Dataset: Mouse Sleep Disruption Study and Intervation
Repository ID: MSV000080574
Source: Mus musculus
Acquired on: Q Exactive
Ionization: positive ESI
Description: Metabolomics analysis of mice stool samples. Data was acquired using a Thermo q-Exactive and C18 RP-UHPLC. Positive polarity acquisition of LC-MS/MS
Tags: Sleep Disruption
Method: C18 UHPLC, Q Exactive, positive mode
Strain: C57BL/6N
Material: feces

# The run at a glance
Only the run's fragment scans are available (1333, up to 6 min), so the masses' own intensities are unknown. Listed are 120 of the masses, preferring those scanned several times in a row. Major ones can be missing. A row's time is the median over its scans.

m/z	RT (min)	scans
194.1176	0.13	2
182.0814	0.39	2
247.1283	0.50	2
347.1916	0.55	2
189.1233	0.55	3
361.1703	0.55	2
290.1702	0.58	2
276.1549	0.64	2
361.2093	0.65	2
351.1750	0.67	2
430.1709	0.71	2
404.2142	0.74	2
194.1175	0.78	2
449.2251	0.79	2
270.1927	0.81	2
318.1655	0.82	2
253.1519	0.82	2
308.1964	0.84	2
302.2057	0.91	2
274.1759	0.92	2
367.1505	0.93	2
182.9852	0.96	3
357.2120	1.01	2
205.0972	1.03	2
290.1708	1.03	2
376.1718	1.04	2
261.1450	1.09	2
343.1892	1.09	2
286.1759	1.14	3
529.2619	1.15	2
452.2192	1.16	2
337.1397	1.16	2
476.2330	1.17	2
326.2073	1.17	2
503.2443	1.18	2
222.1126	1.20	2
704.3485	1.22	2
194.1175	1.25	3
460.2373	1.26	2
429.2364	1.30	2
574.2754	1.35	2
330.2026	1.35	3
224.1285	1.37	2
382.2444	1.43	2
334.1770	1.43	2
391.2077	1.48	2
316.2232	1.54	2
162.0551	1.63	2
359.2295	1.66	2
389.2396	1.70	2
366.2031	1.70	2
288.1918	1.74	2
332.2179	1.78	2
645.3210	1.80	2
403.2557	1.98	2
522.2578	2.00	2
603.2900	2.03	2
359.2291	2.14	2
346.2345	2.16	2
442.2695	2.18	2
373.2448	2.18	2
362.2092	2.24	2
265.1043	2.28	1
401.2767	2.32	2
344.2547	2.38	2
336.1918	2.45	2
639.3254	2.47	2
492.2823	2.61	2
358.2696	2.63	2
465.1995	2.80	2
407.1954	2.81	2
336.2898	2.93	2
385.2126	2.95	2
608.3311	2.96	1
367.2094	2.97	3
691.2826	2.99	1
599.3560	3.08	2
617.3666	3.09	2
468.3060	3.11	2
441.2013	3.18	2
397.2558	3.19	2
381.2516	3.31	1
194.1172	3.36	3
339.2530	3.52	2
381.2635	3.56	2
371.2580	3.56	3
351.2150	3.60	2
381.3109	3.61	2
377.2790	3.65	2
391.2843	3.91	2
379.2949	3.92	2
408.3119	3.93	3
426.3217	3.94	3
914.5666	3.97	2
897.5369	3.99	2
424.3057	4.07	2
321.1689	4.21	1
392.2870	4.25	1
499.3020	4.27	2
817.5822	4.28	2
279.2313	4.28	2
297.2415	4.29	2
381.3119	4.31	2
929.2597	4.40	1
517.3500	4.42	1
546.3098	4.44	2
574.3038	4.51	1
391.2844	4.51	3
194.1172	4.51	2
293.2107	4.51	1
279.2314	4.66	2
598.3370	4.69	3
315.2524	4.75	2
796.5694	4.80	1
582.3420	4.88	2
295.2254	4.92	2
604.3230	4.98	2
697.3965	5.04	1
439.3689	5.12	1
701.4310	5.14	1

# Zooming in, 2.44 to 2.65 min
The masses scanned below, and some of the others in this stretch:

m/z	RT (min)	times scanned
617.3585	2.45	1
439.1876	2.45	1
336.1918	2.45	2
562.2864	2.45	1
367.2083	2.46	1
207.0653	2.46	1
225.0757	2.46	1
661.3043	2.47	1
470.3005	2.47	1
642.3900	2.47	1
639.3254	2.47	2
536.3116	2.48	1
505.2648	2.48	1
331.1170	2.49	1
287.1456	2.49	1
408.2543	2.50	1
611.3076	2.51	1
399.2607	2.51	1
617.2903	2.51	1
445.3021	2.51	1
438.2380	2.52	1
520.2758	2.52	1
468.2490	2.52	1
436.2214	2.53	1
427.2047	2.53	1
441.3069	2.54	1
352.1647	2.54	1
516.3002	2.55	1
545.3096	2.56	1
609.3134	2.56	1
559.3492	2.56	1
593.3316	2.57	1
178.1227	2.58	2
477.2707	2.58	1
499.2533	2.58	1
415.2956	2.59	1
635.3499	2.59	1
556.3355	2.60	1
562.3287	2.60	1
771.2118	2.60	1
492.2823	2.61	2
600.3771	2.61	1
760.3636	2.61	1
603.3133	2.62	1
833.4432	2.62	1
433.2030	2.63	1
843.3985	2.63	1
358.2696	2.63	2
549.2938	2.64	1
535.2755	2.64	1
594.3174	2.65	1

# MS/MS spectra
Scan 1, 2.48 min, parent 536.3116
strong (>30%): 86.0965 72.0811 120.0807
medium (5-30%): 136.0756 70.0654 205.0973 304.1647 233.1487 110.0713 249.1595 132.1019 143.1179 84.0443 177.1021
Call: Low-mass fragments fit 86.0965 C5H12N+, 84.0443 C4H6NO+, 72.0811 C4H10N+, 70.0654 C4H8N+. Ranked ion formulas (unconfirmed): C31H42N3O5+ 0.13.

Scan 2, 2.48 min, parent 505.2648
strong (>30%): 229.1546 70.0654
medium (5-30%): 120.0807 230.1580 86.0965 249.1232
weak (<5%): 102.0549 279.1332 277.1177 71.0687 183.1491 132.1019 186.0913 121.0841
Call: Ion C25H37N4O7+, likely [M+H]+ of C25H36N4O7; structure open. (p = 1.00).
Fragment ions: 70.0654 C4H8N+ | 86.0965 C5H12N+ | 229.1546 C11H21N2O3+ | 249.1232 C13H17N2O3+

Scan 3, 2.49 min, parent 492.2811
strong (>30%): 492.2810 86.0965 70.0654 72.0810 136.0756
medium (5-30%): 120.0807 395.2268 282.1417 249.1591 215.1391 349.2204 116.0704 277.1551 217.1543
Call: Ion C22H39N5NaO6+, likely [M+Na]+ of C22H39N5O6; structure open. This ion alone may not settle the call. (p = 0.85).
Fragment ions: 70.0654 C4H8N+ | 72.0810 C4H10N+ | 86.0965 C5H12N+ | 116.0704 C5H10NO2+ | 136.0756 C8H10NO+ | 215.1391 C10H19N2O3+ | 217.1543 C10H21N2O3+ | 249.1591 C14H21N2O2+ | 277.1551 C15H21N2O3+ | 349.2204 C16H30N4NaO3+ | 492.2810 C22H39N5NaO6+ precursor

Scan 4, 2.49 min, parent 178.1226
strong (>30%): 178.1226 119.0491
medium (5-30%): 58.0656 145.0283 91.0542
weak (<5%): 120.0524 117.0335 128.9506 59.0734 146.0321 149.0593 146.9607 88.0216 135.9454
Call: [M]+ of C11H16NO, probably trimethyl(phenacyl)azanium, C[N+](C)(C)CC(=O)c1ccccc1. This scan alone may not settle the call. (p = 0.72).
Candidates for C11H16NO [M]+, with the chance of each: trimethyl(phenacyl)azanium, C[N+](C)(C)CC(=O)c1ccccc1 (0.72) | other (0.28)
Fragment ions: 58.0656 C3H8N+ dimethyliminium | 91.0542 C7H7+ (C4H9NO lost) | 119.0491 C8H7O+ from *CC(=O)c1ccccc1 | 178.1226 C11H16NO+ precursor

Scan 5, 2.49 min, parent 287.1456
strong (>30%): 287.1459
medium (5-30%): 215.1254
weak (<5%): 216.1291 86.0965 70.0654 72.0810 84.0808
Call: Ion C12H24NaO6+, likely [M+Na]+ of C12H24O6; structure open. (p = 0.76). Class: Carboxylic acids and derivatives.
Candidates for C12H24O6 [M+Na]+, with the chance of each: 3-[2-[2-(2-propoxyethoxy)ethoxy]ethoxy]propanoic acid, CCCOCCOCCOCCOCCC(=O)O (0.41) | CC(O)COC(C)COC(C)COC(C)C(=O)O (in silico) (0.04) | other (0.55)
Fragment ions: 215.1254 C9H20NaO4+ (C3H4O2 lost) | 287.1459 C12H24NaO6+ precursor

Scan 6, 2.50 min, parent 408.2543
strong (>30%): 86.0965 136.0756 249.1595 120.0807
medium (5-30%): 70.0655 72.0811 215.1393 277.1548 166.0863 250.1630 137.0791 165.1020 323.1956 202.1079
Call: Low-mass fragments fit 86.0965 C5H12N+, 72.0811 C4H10N+, 70.0655 C4H8N+.

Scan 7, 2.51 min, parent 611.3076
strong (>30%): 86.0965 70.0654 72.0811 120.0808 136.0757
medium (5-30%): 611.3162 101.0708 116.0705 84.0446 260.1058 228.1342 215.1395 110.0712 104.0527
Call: Low-mass fragments fit 116.0705 C5H10NO2+, 110.0712 C5H8N3+, 101.0708 C4H9N2O+, 86.0965 C5H12N+, 84.0446 C4H6NO+, 72.0811 C4H10N+, 70.0654 C4H8N+.

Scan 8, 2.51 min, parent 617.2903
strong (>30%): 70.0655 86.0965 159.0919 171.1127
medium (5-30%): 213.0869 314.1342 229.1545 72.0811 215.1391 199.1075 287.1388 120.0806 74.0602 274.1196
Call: Low-mass fragments fit 159.0919 C10H11N2+, 86.0965 C5H12N+, 74.0602 C3H8NO+, 72.0811 C4H10N+, 70.0655 C4H8N+.

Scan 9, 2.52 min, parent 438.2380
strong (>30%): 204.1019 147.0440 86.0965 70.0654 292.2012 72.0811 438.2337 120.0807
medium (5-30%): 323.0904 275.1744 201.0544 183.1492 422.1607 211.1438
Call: [M+H]+ of C25H31N3O4; best candidate, uncertain: Dicoumaroyl Spermidine, O=C(C=Cc1ccc(O)cc1)NCCCCNCCCNC(=O)C=Cc1ccc(O)cc1. (p = 0.64).
Candidates for C25H31N3O4 [M+H]+, with the chance of each: Dicoumaroyl Spermidine, O=C(C=Cc1ccc(O)cc1)NCCCCNCCCNC(=O)C=Cc1ccc(O)cc1 (0.64) | O=C1CC(c2ccc(O)cc2)NCCCN(C(=O)C=Cc2ccc(O)cc2)CCCCN1 (0.05) | NCCCNCCCCN(C(=O)C=Cc1ccc(O)cc1)C(=O)C=Cc1ccc(O)cc1 (0.03) | other (0.28)
Fragment ions: 70.0654 C4H8N+ | 72.0811 C4H10N+ | 86.0965 C5H12N+ | 147.0440 C9H7O2+ | 183.1492 C10H19N2O+ | 201.0544 C12H9O3+ | 204.1019 C12H14NO2+ | 211.1438 C11H19N2O2+ | 275.1744 C16H23N2O2+ | 292.2012 C16H26N3O2+ | 438.2337 C25H32N3O4+ precursor

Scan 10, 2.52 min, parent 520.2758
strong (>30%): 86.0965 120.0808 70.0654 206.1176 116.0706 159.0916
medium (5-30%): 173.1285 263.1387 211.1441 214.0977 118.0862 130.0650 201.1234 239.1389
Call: Best ion formula, uncertain: C25H38N5O7+. This spectrum alone may not be enough to confirm it. (p = 0.55).
Fragment ions: 70.0654 C4H8N+ | 86.0965 C5H12N+ | 116.0706 C5H10NO2+ | 118.0862 C5H12NO2+ | 130.0650 C9H8N+ | 159.0916 C10H11N2+ | 173.1285 C8H17N2O2+ | 201.1234 C9H17N2O3+ | 206.1176 C12H16NO2+ | 211.1441 C11H19N2O2+ | 214.0977 C12H12N3O+ | 239.1389 C12H19N2O3+ | 263.1387 C14H19N2O3+

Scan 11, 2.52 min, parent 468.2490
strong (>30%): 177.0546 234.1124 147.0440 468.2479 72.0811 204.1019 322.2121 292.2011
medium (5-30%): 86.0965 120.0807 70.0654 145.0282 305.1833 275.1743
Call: Ion C26H34N3O5+, likely [M+H]+ of C26H33N3O5; structure open. (p = 0.96).
Candidates for C26H33N3O5 [M+H]+, with the chance of each: COc1cc(C=CC(=O)N(CCCCN)CCCNC(=O)C=Cc2ccc(O)cc2)ccc1O (0.18) | COc1cc(C=CC(=O)NCCCN(CCCCN)C(=O)C=Cc2ccc(O)cc2)ccc1O (0.10) | COc1cc(C=CC(=O)NCCCCNCCCNC(=O)C=Cc2ccc(O)cc2)ccc1O (0.04) | COc1cc(C=CC(=O)NCCCNCCCCNC(=O)C=Cc2ccc(O)cc2)ccc1O (0.04) | other (0.64)
Fragment ions: 70.0654 C4H8N+ | 72.0811 C4H10N+ | 86.0965 C5H12N+ | 145.0282 C9H5O2+ | 147.0440 C9H7O2+ | 177.0546 C10H9O3+ | 204.1019 C12H14NO2+ | 234.1124 C13H16NO3+ | 275.1743 C16H23N2O2+ | 292.2011 C16H26N3O2+ | 322.2121 C17H28N3O3+ | 468.2479 C26H34N3O5+ precursor

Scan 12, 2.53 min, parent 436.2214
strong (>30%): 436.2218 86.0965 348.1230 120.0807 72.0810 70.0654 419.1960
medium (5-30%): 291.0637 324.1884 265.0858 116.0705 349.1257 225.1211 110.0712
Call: Ion C25H30N3O4+, likely [M+H]+ of C25H29N3O4; structure open. (p = 0.87).
Candidates for C25H29N3O4 [M+H]+, with the chance of each: Cadabicine, O=C1C=Cc2ccc(O)c(c2)Oc2ccc(cc2)C=CC(=O)NCCCNCCCCN1 (0.22) | O=C1C=Cc2ccc(cc2)Oc2cc(ccc2O)C=CC(=O)NCCCNCCCCN1 (in silico) (0.06) | other (0.72)
Fragment ions: 70.0654 C4H8N+ | 72.0810 C4H10N+ | 86.0965 C5H12N+ | 110.0712 C5H8N3+ | 116.0705 C5H10NO2+ | 265.0858 C17H13O3+ | 348.1230 C21H18NO4+ (C4H12N2 lost) | 419.1960 C25H27N2O4+ (NH3 lost) | 436.2218 C25H30N3O4+ precursor

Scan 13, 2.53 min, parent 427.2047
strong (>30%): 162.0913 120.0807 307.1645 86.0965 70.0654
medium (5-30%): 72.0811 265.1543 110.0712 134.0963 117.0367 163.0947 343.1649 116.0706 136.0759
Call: Best ion formula, uncertain: C20H31N2O8+. (p = 0.51).
Fragment ions: 70.0654 C4H8N+ | 72.0811 C4H10N+ | 86.0965 C5H12N+ | 116.0706 C5H10NO2+ | 134.0963 C9H12N+ | 136.0759 C8H10NO+ | 162.0913 C10H12NO+ | 265.1543 C14H21N2O3+ | 307.1645 C16H23N2O4+ | 343.1649 C19H23N2O4+

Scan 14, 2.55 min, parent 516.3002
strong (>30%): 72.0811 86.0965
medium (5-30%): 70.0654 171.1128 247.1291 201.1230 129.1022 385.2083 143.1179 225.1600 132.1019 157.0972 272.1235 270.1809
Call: Ion C23H42N5O8+, likely [M+H]+ of C23H41N5O8; structure open. (p = 0.90).
Fragment ions: 70.0654 C4H8N+ | 72.0811 C4H10N+ | 86.0965 C5H12N+ | 129.1022 C6H13N2O+ | 132.1019 C6H14NO2+ | 143.1179 C7H15N2O+ | 157.0972 C7H13N2O2+ | 171.1128 C8H15N2O2+ | 201.1230 C9H17N2O3+ | 225.1600 C12H21N2O2+ | 247.1291 C10H19N2O5+ | 270.1809 C13H24N3O3+ | 272.1235 C11H18N3O5+ | 385.2083 C17H29N4O6+

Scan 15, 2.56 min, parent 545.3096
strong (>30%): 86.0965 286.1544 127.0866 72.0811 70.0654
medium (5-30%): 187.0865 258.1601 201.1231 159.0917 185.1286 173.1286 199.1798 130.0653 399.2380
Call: Ion C27H41N6O6+, likely [M+H]+ of C27H40N6O6; structure open. (p = 0.98). Class: Polypeptides.
Fragment ions: 70.0654 C4H8N+ | 72.0811 C4H10N+ | 86.0965 C5H12N+ | 127.0866 C6H11N2O+ | 130.0653 C9H8N+ | 159.0917 C10H11N2+ | 173.1286 C8H17N2O2+ | 185.1286 C9H17N2O2+ | 187.0865 C11H11N2O+ | 199.1798 C11H23N2O+ | 201.1231 C9H17N2O3+ | 258.1601 C15H20N3O+ | 286.1544 C16H20N3O2+ | 399.2380 C22H31N4O3+

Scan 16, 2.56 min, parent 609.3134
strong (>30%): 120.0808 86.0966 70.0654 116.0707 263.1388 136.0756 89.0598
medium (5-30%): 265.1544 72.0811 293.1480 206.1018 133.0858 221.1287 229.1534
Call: Ion C29H45N4O10+, likely [M+H]+ of C29H44N4O10; structure open. This scan alone may not settle the call. (p = 0.85).
Fragment ions: 70.0654 C4H8N+ | 72.0811 C4H10N+ | 86.0966 C5H12N+ | 89.0598 C4H9O2+ | 116.0707 C5H10NO2+ | 133.0858 C6H13O3+ | 136.0756 C8H10NO+ | 206.1018 C8H16NO5+ | 221.1287 C12H17N2O2+ | 229.1534 C11H21N2O3+ | 263.1388 C14H19N2O3+ | 265.1544 C14H21N2O3+ | 293.1480 C15H21N2O4+

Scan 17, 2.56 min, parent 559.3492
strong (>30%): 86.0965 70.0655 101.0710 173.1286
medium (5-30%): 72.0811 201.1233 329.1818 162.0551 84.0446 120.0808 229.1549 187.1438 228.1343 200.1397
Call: Low-mass fragments fit 101.0710 C4H9N2O+, 86.0965 C5H12N+, 84.0446 C4H6NO+, 72.0811 C4H10N+, 70.0655 C4H8N+. Ranked ion formulas (unconfirmed): C30H47N4O6+ 0.09.

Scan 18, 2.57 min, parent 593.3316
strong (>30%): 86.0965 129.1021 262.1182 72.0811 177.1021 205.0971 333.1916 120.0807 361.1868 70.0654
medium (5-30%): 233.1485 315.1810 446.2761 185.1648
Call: Low-mass fragments fit 86.0965 C5H12N+, 72.0811 C4H10N+, 70.0654 C4H8N+.

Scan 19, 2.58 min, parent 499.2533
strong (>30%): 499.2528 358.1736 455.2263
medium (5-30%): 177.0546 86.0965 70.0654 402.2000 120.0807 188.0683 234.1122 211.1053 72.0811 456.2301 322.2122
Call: Ion C24H36N4NaO6+, likely [M+Na]+ of C24H36N4O6; structure open. (p = 0.92).
Candidates for C24H36N4O6 [M+Na]+, with the chance of each: CCC(C)C(N)C(=O)NC(C(=O)NC(Cc1ccccc1)C(=O)N1CCCC1C(=O)O)C(C)O (in silico) (0.10) | CCC(C)C(NC(=O)C(N)C(C)O)C(=O)NC(Cc1ccccc1)C(=O)N1CCCC1C(=O)O (in silico) (0.04) | other (0.86)
Fragment ions: 70.0654 C4H8N+ | 72.0811 C4H10N+ | 86.0965 C5H12N+ | 177.0546 C10H9O3+ | 188.0683 C9H11NNaO2+ | 211.1053 C8H16N2NaO3+ | 234.1122 C13H16NO3+ | 322.2122 C17H28N3O3+ | 358.1736 C17H25N3NaO4+ | 402.2000 C19H29N3NaO5+ (C5H7NO lost) | 499.2528 C24H36N4NaO6+ precursor

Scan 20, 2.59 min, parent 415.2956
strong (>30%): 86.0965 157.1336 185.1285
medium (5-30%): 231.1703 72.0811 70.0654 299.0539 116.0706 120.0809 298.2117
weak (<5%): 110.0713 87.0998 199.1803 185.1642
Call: Low-mass fragments fit 116.0706 C5H10NO2+, 86.0965 C5H12N+, 72.0811 C4H10N+, 70.0654 C4H8N+. Ranked ion formulas (unconfirmed): C25H39N2O3+ 0.43.

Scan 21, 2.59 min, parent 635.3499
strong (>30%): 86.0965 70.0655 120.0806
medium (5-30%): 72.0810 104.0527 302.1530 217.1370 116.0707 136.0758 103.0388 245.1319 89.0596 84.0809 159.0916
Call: Low-mass fragments fit 159.0916 C10H11N2+, 136.0758 C8H10NO+, 116.0707 C5H10NO2+, 103.0388 C4H7O3+, 89.0596 C4H9O2+, 86.0965 C5H12N+, 84.0809 C5H10N+, 72.0810 C4H10N+, 70.0655 C4H8N+.

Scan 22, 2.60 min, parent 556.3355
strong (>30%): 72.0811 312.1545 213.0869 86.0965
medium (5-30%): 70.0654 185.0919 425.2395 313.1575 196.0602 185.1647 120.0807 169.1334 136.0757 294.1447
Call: Ion C26H46N5O8+, likely [M+H]+ of C26H45N5O8; structure open. (p = 0.99).
Fragment ions: 70.0654 C4H8N+ | 72.0811 C4H10N+ | 86.0965 C5H12N+ | 136.0757 C8H10NO+ | 169.1334 C9H17N2O+ | 185.0919 C8H13N2O3+ | 185.1647 C10H21N2O+ | 196.0602 C9H10NO4+ | 213.0869 C9H13N2O4+ | 294.1447 C14H20N3O4+ | 312.1545 C14H22N3O5+ | 425.2395 C20H33N4O6+

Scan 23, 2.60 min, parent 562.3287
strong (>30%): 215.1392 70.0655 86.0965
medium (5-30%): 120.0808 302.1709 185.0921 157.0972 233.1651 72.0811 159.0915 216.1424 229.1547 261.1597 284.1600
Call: Low-mass fragments fit 159.0915 C10H11N2+, 86.0965 C5H12N+, 72.0811 C4H10N+, 70.0655 C4H8N+.

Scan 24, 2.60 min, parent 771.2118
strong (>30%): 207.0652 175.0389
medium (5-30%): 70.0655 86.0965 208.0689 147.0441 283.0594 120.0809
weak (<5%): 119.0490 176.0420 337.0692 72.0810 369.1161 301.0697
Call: Low-mass fragments fit 86.0965 C5H12N+, 70.0655 C4H8N+.

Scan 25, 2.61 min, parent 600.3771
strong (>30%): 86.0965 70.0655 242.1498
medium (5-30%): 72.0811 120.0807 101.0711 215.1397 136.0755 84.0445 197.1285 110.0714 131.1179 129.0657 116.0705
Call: Low-mass fragments fit 129.0657 C5H9N2O2+, 116.0705 C5H10NO2+, 101.0711 C4H9N2O+, 86.0965 C5H12N+, 84.0445 C4H6NO+, 72.0811 C4H10N+, 70.0655 C4H8N+.

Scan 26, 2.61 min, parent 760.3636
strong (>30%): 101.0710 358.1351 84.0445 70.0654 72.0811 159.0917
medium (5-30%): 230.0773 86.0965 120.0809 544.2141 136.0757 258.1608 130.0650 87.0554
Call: Ion C34H50N9O11+, likely [M+H]+ of C34H49N9O11; structure open. (p = 0.85). Class: Polypeptides. This scan alone may not settle the call.
Candidates for C34H49N9O11 [M+H]+, with the chance of each: CC(C)C(NC(=O)C(NC(=O)C(Cc1c[nH]c2ccccc12)NC(=O)C(CCC(N)=O)NC(=O)C(CC(=O)O)NC(=O)C(N)CC(N)=O)C(C)C)C(=O)O (in silico) (0.16) | other (0.84)
Fragment ions: 70.0654 C4H8N+ | 72.0811 C4H10N+ | 84.0445 C4H6NO+ | 86.0965 C5H12N+ | 87.0554 C3H7N2O+ | 101.0710 C4H9N2O+ | 130.0650 C9H8N+ | 136.0757 C8H10NO+ | 159.0917 C10H11N2+ | 258.1608 C15H20N3O+

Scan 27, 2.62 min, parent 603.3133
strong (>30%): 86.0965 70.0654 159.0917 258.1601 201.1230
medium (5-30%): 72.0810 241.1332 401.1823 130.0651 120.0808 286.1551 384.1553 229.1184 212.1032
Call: Ion C29H43N6O8+, likely [M+H]+ of C29H42N6O8; structure open. (p = 0.74).
Fragment ions: 70.0654 C4H8N+ | 72.0810 C4H10N+ | 86.0965 C5H12N+ | 130.0651 C9H8N+ | 159.0917 C10H11N2+ | 201.1230 C9H17N2O3+ | 212.1032 C9H14N3O3+ | 241.1332 C15H17N2O+ | 258.1601 C15H20N3O+ | 286.1551 C16H20N3O2+ | 384.1553 C20H22N3O5+ | 401.1823 C20H25N4O5+

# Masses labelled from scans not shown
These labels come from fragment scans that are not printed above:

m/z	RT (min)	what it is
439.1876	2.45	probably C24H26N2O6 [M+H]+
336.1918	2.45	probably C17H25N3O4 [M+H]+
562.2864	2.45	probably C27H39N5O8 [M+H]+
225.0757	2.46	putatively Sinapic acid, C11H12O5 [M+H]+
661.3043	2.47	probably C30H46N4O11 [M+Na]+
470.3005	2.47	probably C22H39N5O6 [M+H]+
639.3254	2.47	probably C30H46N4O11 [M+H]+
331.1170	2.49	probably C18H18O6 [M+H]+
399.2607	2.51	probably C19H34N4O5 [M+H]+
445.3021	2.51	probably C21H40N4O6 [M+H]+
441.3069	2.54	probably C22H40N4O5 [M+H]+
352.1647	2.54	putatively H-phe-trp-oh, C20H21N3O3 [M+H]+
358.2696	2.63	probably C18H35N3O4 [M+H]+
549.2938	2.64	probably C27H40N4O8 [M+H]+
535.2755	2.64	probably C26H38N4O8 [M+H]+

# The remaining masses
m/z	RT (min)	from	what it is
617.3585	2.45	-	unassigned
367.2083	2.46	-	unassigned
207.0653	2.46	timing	probably [M+H-H2O]+ of the molecule that gives 225.0757 (putatively Sinapic acid)
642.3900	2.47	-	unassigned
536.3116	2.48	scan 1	unassigned
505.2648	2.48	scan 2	probably C25H36N4O7 [M+H]+
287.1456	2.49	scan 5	probably C12H24O6 [M+Na]+
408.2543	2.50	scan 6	unassigned
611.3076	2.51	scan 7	unassigned
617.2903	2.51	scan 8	unassigned
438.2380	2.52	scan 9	tentatively Dicoumaroyl Spermidine, C25H31N3O4 [M+H]+
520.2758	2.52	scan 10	tentatively C25H38N5O7+
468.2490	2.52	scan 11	probably C26H33N3O5 [M+H]+
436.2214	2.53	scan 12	probably C25H29N3O4 [M+H]+
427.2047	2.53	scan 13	tentatively C20H31N2O8+
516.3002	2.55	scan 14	probably C23H41N5O8 [M+H]+
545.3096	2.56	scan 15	probably C27H40N6O6 [M+H]+
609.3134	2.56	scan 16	probably C29H44N4O10 [M+H]+
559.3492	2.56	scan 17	unassigned
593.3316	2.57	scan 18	unassigned
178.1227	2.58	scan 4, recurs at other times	likely trimethyl(phenacyl)azanium, C11H16NO [M]+ (perhaps background, or a peak's tail)
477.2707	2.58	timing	probably [M+H]+ of the molecule that gives 499.2533 (C24H36N4O6)
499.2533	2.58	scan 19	probably C24H36N4O6 [M+Na]+
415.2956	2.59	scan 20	unassigned
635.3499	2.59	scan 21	unassigned
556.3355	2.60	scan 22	probably C26H45N5O8 [M+H]+
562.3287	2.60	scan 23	unassigned
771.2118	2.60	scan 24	unassigned
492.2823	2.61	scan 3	probably C22H39N5O6 [M+Na]+
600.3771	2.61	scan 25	unassigned
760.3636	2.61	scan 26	probably C34H49N9O11 [M+H]+
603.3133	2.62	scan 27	probably C29H42N6O8 [M+H]+
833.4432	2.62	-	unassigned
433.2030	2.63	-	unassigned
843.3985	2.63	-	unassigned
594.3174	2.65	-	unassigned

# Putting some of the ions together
- At 2.46 min, 2 masses probably come from one molecule, putatively Sinapic acid (C11H12O5): 225.0757 [M+H]+ and 207.0653 [M+H-H2O]+.
- At 2.58 min, 2 masses probably come from one molecule, C24H36N4O6: 499.2533 [M+Na]+ and 477.2707 [M+H]+.